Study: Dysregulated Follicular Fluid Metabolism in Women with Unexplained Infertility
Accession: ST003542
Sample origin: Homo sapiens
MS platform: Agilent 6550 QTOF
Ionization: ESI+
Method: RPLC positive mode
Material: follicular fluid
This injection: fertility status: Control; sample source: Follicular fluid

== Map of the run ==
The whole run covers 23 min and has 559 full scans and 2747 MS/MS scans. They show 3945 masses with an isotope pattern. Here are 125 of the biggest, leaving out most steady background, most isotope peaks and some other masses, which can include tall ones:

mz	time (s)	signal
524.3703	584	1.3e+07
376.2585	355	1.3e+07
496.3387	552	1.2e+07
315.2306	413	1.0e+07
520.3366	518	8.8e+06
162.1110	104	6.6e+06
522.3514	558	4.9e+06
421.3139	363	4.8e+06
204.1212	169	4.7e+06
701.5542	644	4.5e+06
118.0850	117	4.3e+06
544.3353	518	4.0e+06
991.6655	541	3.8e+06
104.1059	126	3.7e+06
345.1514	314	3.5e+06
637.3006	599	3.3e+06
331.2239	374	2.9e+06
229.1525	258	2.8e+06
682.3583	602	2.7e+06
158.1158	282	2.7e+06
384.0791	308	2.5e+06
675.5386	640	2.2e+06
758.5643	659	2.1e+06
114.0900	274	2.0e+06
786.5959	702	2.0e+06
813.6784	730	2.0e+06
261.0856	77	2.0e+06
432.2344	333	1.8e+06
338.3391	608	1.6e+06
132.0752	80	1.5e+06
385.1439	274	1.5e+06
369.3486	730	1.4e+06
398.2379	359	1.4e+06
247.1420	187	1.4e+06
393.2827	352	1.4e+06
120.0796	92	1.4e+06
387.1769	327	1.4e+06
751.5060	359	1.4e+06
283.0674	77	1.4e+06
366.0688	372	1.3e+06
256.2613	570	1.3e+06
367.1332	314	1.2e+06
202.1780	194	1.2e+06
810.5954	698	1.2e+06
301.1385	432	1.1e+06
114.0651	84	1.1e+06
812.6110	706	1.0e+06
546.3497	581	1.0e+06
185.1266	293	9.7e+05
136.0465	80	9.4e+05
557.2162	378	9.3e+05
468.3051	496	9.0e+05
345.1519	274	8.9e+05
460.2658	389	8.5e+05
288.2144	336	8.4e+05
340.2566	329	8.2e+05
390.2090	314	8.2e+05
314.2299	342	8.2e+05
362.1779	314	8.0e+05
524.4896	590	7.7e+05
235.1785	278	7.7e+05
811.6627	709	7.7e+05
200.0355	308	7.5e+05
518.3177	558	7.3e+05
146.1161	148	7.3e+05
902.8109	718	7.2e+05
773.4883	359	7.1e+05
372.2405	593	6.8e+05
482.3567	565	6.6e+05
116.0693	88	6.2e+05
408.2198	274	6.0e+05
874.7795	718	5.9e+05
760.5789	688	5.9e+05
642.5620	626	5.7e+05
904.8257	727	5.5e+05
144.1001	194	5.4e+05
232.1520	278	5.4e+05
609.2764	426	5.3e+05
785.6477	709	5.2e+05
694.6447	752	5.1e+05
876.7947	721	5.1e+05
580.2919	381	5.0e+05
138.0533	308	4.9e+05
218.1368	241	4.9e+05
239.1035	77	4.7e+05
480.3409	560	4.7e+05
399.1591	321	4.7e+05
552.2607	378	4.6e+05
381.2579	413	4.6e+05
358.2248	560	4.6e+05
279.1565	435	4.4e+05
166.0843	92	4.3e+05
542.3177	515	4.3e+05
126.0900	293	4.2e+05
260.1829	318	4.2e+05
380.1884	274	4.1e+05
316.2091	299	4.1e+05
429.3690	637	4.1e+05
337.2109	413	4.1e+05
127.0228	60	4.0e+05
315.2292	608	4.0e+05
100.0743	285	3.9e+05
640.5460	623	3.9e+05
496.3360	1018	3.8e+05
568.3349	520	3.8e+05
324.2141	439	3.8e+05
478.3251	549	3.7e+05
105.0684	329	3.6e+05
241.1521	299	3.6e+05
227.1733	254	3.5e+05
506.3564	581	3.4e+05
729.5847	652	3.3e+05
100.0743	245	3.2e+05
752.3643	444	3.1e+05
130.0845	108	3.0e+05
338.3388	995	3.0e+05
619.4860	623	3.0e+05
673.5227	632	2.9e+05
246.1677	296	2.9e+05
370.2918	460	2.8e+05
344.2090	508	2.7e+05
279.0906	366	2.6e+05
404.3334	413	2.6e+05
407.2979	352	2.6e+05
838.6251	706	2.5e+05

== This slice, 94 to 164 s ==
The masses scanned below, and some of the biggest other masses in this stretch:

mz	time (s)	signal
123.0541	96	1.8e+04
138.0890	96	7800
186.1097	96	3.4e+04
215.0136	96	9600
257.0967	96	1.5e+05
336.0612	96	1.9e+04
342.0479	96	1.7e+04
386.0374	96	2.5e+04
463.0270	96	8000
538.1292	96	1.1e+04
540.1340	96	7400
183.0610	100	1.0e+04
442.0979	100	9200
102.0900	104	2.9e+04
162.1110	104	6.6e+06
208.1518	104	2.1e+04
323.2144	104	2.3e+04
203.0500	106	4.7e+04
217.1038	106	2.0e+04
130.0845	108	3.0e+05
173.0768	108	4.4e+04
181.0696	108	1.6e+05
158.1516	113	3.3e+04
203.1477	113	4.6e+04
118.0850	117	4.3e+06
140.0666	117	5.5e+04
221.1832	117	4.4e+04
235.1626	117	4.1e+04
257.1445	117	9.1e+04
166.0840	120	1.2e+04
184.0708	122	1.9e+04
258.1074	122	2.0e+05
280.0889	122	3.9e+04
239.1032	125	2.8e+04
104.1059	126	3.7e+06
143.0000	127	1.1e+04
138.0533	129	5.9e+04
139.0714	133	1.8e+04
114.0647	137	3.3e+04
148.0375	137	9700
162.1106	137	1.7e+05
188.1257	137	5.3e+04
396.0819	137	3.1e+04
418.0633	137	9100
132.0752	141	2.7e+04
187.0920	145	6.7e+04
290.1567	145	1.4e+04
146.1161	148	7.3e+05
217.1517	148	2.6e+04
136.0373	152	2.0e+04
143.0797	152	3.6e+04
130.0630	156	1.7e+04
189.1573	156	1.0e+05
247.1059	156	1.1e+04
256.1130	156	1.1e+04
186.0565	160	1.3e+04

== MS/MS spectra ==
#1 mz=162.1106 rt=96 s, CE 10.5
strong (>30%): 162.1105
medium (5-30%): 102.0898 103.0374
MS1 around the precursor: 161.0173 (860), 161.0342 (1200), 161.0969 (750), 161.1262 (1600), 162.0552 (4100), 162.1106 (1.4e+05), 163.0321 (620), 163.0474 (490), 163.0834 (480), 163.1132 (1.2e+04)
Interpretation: Composition C7H16NO3+; not identified further. This scan alone may not settle the call.
Annotated peaks:
- m/z 162.1105 C7H16NO3+ (precursor)
- m/z 103.0374 C4H7O3+ (C3H9N lost)
- m/z 102.0898 C5H12NO+ (C2H4O2 lost)
Chance of each structure for C7H16NO3 [M]+:
- Carnitine, C[N+](C)(C)CC(O)CC(=O)O, p=18%
- CC(=O)OC(O)C[N+](C)(C)C (in silico), p=13%
- (2-hydroxy-3-methoxy-3-oxopropyl)-trimethylazanium, COC(=O)C(O)C[N+](C)(C)C, p=9%
- none of these, p=60%

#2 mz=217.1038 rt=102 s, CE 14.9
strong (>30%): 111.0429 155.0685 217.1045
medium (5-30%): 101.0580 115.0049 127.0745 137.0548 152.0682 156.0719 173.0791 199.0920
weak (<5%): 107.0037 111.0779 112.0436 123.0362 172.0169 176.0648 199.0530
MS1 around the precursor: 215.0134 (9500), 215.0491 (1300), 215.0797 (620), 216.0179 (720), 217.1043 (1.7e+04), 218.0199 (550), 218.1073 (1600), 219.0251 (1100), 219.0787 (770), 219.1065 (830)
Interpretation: Best ion formula, uncertain: C9H14N4NaO+. This scan alone may not settle the call.

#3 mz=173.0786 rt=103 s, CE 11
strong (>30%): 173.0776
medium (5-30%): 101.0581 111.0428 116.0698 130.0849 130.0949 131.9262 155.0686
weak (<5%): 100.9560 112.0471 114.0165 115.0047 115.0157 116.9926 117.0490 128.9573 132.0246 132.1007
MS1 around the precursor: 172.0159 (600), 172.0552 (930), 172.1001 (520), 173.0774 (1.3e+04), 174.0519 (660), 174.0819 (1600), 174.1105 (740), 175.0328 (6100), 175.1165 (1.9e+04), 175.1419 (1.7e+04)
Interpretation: Likely formula C8H12O4 ([M+H]+, ion C8H13O4+).

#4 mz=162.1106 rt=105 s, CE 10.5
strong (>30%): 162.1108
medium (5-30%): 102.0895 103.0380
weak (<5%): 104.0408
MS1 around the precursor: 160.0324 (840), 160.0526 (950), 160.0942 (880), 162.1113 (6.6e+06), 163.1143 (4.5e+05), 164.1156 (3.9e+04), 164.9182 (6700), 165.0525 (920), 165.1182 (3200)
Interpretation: Composition C7H16NO3+; not identified further. Likely class: Organonitrogen compounds.
Annotated peaks:
- m/z 162.1108 C7H16NO3+ (precursor)
- m/z 103.0380 C4H7O3+ (C3H9N lost)
- m/z 102.0895 C5H12NO+ (C2H4O2 lost)

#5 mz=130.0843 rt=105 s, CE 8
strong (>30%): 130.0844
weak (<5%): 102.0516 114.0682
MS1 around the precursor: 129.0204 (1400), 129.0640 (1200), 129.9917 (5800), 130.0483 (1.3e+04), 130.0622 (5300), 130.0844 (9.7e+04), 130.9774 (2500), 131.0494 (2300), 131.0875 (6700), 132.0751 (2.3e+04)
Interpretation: Composition C6H12NO2+; not identified further. This scan alone may not settle the call.

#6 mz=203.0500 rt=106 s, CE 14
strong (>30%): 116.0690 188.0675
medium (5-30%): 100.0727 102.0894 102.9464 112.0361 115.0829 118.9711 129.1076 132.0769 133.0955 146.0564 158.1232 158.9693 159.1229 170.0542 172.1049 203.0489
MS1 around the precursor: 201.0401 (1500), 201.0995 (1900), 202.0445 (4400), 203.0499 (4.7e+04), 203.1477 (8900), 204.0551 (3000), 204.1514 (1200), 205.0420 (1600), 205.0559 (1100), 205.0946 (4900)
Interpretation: Unassigned.

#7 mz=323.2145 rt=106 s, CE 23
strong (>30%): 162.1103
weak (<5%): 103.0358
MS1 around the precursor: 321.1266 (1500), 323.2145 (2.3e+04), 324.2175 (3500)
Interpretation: The ion at 162.1103 would be the monomer if this is a proton-bound dimer. Candidate ion formulas, none certain: C14H31N2O6+ 0.19.

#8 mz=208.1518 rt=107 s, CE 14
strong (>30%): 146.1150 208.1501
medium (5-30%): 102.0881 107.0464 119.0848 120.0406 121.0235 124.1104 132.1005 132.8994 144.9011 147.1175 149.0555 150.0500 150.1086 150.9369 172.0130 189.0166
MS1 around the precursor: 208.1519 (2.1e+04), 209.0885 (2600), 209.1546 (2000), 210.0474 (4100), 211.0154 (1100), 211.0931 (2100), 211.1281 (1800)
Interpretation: Candidate ion formulas, none certain: C9H22NO4+ 0.19.

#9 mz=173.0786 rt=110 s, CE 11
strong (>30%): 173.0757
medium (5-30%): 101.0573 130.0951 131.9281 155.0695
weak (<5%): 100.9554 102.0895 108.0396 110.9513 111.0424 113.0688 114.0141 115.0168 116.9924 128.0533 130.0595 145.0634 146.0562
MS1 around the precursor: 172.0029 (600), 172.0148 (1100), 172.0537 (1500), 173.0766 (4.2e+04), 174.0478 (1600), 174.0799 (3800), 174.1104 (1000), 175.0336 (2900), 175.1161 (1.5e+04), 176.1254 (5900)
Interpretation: Low-mass fragments fit 113.0688 C5H9N2O+.

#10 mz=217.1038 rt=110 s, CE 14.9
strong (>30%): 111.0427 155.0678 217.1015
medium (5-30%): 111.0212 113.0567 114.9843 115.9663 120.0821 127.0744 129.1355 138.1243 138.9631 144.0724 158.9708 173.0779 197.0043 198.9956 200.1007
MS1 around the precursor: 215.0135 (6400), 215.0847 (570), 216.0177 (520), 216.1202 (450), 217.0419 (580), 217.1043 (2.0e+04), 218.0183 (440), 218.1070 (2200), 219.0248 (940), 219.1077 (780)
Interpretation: Best ion formula, uncertain: C9H14N4NaO+. Much of the strong signal is not assigned to this ion.

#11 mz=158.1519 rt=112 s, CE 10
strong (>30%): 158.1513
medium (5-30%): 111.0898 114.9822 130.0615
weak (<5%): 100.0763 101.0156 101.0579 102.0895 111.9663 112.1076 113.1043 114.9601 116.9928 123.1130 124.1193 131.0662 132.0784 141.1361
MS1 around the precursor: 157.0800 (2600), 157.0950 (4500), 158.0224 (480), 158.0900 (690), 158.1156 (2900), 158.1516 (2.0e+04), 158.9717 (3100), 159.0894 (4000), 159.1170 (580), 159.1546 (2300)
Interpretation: Composition C9H20NO+; not identified further. This scan alone may not settle the call.

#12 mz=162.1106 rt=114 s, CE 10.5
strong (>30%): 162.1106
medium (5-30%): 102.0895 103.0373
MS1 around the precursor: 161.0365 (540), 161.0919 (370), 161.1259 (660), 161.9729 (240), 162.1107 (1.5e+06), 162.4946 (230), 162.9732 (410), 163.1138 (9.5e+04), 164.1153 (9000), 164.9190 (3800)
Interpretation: Composition C7H16NO3+; not identified further.
Annotated peaks:
- m/z 162.1106 C7H16NO3+ (precursor)
- m/z 103.0373 C4H7O3+ (C3H9N lost)
- m/z 102.0895 C5H12NO+ (C2H4O2 lost)

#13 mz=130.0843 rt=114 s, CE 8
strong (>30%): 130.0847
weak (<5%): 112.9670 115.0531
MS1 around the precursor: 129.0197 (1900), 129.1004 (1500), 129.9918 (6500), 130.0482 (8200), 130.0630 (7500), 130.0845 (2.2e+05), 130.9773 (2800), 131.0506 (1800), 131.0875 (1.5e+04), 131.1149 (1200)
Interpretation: Best ion formula, uncertain: C6H12NO2+. This scan alone may not settle the call.

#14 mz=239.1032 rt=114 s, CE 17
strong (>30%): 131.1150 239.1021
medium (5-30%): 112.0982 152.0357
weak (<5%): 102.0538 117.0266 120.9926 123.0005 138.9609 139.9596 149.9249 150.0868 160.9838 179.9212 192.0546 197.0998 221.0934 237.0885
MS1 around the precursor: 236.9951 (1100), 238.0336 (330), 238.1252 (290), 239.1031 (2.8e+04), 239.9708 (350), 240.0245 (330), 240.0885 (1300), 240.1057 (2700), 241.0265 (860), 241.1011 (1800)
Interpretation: Best ion formula, uncertain: C8H19N2O4S+.

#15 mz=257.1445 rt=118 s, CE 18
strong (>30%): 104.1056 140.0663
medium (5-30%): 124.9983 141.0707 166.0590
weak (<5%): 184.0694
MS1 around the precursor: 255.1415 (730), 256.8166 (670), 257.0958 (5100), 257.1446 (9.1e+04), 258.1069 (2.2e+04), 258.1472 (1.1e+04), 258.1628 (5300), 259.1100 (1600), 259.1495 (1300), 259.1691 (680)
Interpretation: Composition C10H22N2NaO4+; not identified further. Likely class: Carboxylic acids and derivatives.
Annotated peaks:
- m/z 140.0663 C5H11NNaO2+
- m/z 104.1056 C5H14NO+

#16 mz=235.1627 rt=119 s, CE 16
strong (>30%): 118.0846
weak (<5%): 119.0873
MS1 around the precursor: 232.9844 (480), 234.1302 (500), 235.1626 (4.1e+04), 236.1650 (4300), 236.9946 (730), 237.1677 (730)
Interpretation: Composition C10H23N2O4+; not identified further.
Annotated peaks:
- m/z 118.0846 C5H12NO2+

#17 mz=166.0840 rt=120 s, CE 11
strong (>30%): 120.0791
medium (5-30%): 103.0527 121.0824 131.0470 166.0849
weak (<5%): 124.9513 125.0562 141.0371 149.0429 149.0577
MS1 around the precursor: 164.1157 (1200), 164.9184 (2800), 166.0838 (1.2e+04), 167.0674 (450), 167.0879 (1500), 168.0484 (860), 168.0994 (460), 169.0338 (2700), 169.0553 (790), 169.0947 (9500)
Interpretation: [M+H]+ of C9H11NO2, probably Phenylalanine, NC(Cc1ccccc1)C(=O)O. This scan alone may not settle the call.
Annotated peaks:
- m/z 166.0849 C9H12NO2+ (precursor)
- m/z 149.0577 C9H9O2+ (NH3 lost)
- m/z 131.0470 C9H7O+ (H2O + NH3 lost)
- m/z 120.0791 C8H10N+ phenylalanine immonium
- m/z 103.0527 C8H7+ (CH5NO2 lost)
Chance of each structure for C9H11NO2 [M+H]+:
- Phenylalanine, NC(Cc1ccccc1)C(=O)O, p=86%
- none of these, p=14%

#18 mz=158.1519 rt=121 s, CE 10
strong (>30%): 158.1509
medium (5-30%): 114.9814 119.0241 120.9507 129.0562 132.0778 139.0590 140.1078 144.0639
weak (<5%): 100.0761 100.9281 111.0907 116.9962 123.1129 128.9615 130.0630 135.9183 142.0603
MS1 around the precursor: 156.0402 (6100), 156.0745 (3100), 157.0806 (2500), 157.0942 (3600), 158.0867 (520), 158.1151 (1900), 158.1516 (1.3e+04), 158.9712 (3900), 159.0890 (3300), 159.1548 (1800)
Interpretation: Best ion formula, uncertain: C9H20NO+. This scan alone may not settle the call.

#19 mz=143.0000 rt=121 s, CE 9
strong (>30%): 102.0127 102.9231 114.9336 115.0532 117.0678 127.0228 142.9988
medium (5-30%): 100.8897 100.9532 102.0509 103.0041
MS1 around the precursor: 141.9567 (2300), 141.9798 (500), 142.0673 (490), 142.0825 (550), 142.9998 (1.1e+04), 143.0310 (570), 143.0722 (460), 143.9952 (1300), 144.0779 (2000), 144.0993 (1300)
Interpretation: Losses from the precursor: C3H6 to 100.9532.

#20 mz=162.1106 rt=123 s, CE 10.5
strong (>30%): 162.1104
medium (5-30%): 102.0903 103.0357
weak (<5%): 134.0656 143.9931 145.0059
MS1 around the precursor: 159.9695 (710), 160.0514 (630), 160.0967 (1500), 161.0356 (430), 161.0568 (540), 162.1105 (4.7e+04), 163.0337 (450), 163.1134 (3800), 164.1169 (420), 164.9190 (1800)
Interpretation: Composition C7H16NO3+; not identified further.

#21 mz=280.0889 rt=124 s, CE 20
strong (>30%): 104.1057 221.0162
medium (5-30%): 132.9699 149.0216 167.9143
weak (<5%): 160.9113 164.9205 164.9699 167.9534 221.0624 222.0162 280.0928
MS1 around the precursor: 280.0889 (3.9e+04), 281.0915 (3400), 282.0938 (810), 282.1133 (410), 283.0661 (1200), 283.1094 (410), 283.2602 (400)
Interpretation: Glycero-3-phosphocholine, C[N+](C)(C)CCOP(=O)([O-])OCC(O)CO; C8H20NO6P, [M+Na]+. No standard was run. Likely class: Glycerophospholipids.
Annotated peaks:
- m/z 221.0162 C5H11NaO6P+ from *CCOP(=O)([O-])OCC(O)CO
- m/z 104.1057 C5H14NO+ choline
Chance of each structure for C8H20NO6P [M+Na]+:
- Glycero-3-phosphocholine, C[N+](C)(C)CCOP(=O)([O-])OCC(O)CO, p=94%
- none of these, p=6%

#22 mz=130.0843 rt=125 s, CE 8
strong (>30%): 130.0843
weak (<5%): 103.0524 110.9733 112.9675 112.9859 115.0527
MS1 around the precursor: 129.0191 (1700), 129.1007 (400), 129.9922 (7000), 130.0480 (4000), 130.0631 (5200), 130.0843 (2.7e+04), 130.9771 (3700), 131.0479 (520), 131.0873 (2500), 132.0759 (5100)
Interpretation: Best ion formula, uncertain: C6H12NO2+. This scan alone may not settle the call.

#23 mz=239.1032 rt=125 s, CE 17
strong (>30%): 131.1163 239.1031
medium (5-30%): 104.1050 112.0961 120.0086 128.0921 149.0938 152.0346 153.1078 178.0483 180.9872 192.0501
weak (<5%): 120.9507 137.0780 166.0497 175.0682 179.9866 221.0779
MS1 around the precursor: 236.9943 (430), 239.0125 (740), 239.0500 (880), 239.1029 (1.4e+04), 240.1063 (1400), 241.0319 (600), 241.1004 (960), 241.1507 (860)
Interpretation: Tentatively 4-(2-Hydroxyethyl)-1-piperazineethanesulfonic acid, O=S(=O)(O)CCN1CCN(CCO)CC1 (C8H18N2O4S, [M+H]+).
Annotated peaks:
- m/z 239.1031 C8H19N2O4S+ (precursor)
- m/z 131.1163 C6H15N2O+
- m/z 104.1050 C5H14NO+
Chance of each structure for C8H18N2O4S [M+H]+:
- 4-(2-Hydroxyethyl)-1-piperazineethanesulfonic acid, O=S(=O)(O)CCN1CCN(CCO)CC1, p=61%
- none of these, p=39%

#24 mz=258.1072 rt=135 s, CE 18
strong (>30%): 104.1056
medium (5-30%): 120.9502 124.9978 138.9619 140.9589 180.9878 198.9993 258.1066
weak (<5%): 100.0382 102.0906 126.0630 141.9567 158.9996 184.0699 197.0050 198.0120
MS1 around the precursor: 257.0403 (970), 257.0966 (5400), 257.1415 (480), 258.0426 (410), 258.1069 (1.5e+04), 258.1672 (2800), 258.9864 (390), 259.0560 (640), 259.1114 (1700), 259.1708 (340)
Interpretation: Elutes with scan 21, and together they fit one molecule, C8H20NO6P, as [M+Na]+ there and [M+H]+ here. That would make the ion C8H21NO6P+.
Annotated peaks:
- m/z 258.1066 C8H21NO6P+ (precursor)
- m/z 124.9978 C2H6O4P+
- m/z 104.1056 C5H14NO+

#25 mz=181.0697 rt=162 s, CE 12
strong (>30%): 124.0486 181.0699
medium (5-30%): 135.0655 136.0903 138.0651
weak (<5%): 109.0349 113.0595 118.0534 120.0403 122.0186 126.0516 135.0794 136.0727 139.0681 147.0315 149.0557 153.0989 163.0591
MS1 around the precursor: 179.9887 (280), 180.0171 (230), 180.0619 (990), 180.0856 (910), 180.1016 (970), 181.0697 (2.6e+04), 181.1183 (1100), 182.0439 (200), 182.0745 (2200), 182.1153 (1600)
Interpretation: Best ion formula, uncertain: C7H9N4O2+.
Annotated peaks:
- m/z 181.0699 C7H9N4O2+ (precursor)
- m/z 163.0591 C7H7N4O+ (H2O lost)
- m/z 138.0651 C6H8N3O+ (HNCO lost)
- m/z 135.0655 C6H7N4+ (CH2O2 lost)
- m/z 124.0486 C5H6N3O+ (C2H3NO lost)
Chance of each structure for C7H8N4O2 [M+H]+:
- Paraxanthine, Cn1c(O)nc2ncn(C)c2c1=O, p=25%
- Theophylline, Cn1c(=O)c2[nH]cnc2n(C)c1=O, p=7%
- Theobromine, Cn1cnc2c1c(=O)[nH]c(=O)n2C, p=4%
- none of these, p=64%

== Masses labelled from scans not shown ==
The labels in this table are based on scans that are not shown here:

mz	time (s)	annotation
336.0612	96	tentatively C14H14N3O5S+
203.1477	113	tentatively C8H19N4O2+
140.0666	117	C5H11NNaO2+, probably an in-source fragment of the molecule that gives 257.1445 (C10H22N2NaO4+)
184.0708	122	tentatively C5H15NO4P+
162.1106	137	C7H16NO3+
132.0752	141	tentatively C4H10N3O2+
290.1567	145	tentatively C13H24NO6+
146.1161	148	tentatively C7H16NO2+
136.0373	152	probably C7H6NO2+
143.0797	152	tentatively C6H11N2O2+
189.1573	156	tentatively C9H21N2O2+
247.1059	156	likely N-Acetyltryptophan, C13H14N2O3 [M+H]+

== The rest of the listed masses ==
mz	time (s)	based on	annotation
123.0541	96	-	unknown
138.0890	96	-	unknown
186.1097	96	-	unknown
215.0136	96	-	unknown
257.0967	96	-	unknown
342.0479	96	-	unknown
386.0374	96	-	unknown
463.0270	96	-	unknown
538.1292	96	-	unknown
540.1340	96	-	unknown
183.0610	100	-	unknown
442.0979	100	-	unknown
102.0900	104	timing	probably an in-source fragment of the molecule that gives 162.1110 (C7H16NO3+)
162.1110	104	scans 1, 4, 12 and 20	probably C7H16NO3+
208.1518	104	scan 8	unknown
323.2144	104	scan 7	unknown
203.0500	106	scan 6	unknown
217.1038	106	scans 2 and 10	tentatively C9H14N4NaO+
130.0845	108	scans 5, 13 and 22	probably C6H12NO2+
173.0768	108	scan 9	unknown
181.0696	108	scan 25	tentatively C7H9N4O2+
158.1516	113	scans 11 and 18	probably C9H20NO+
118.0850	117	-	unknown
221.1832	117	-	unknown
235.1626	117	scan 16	C10H23N2O4+
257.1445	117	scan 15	C10H22N2NaO4+
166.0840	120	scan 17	likely Phenylalanine, C9H11NO2 [M+H]+
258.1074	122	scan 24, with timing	probably [M+H]+ of the molecule that gives 280.0889 (Glycero-3-phosphocholine)
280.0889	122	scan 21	Glycero-3-phosphocholine, C8H20NO6P [M+Na]+
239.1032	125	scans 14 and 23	tentatively 4-(2-Hydroxyethyl)-1-piperazineethanesulfonic acid, C8H18N2O4S [M+H]+, usually a lab contaminant
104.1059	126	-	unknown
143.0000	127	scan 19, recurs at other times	unknown (perhaps background, or a peak's tail)
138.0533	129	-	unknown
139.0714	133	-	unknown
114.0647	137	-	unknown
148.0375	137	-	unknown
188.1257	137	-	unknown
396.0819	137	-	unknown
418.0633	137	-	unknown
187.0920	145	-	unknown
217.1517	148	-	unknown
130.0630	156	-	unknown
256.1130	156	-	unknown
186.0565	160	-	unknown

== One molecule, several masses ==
- At 122 s, 2 masses probably come from one molecule, Glycero-3-phosphocholine (C8H20NO6P): 280.0889 [M+Na]+ and 258.1074 [M+H]+.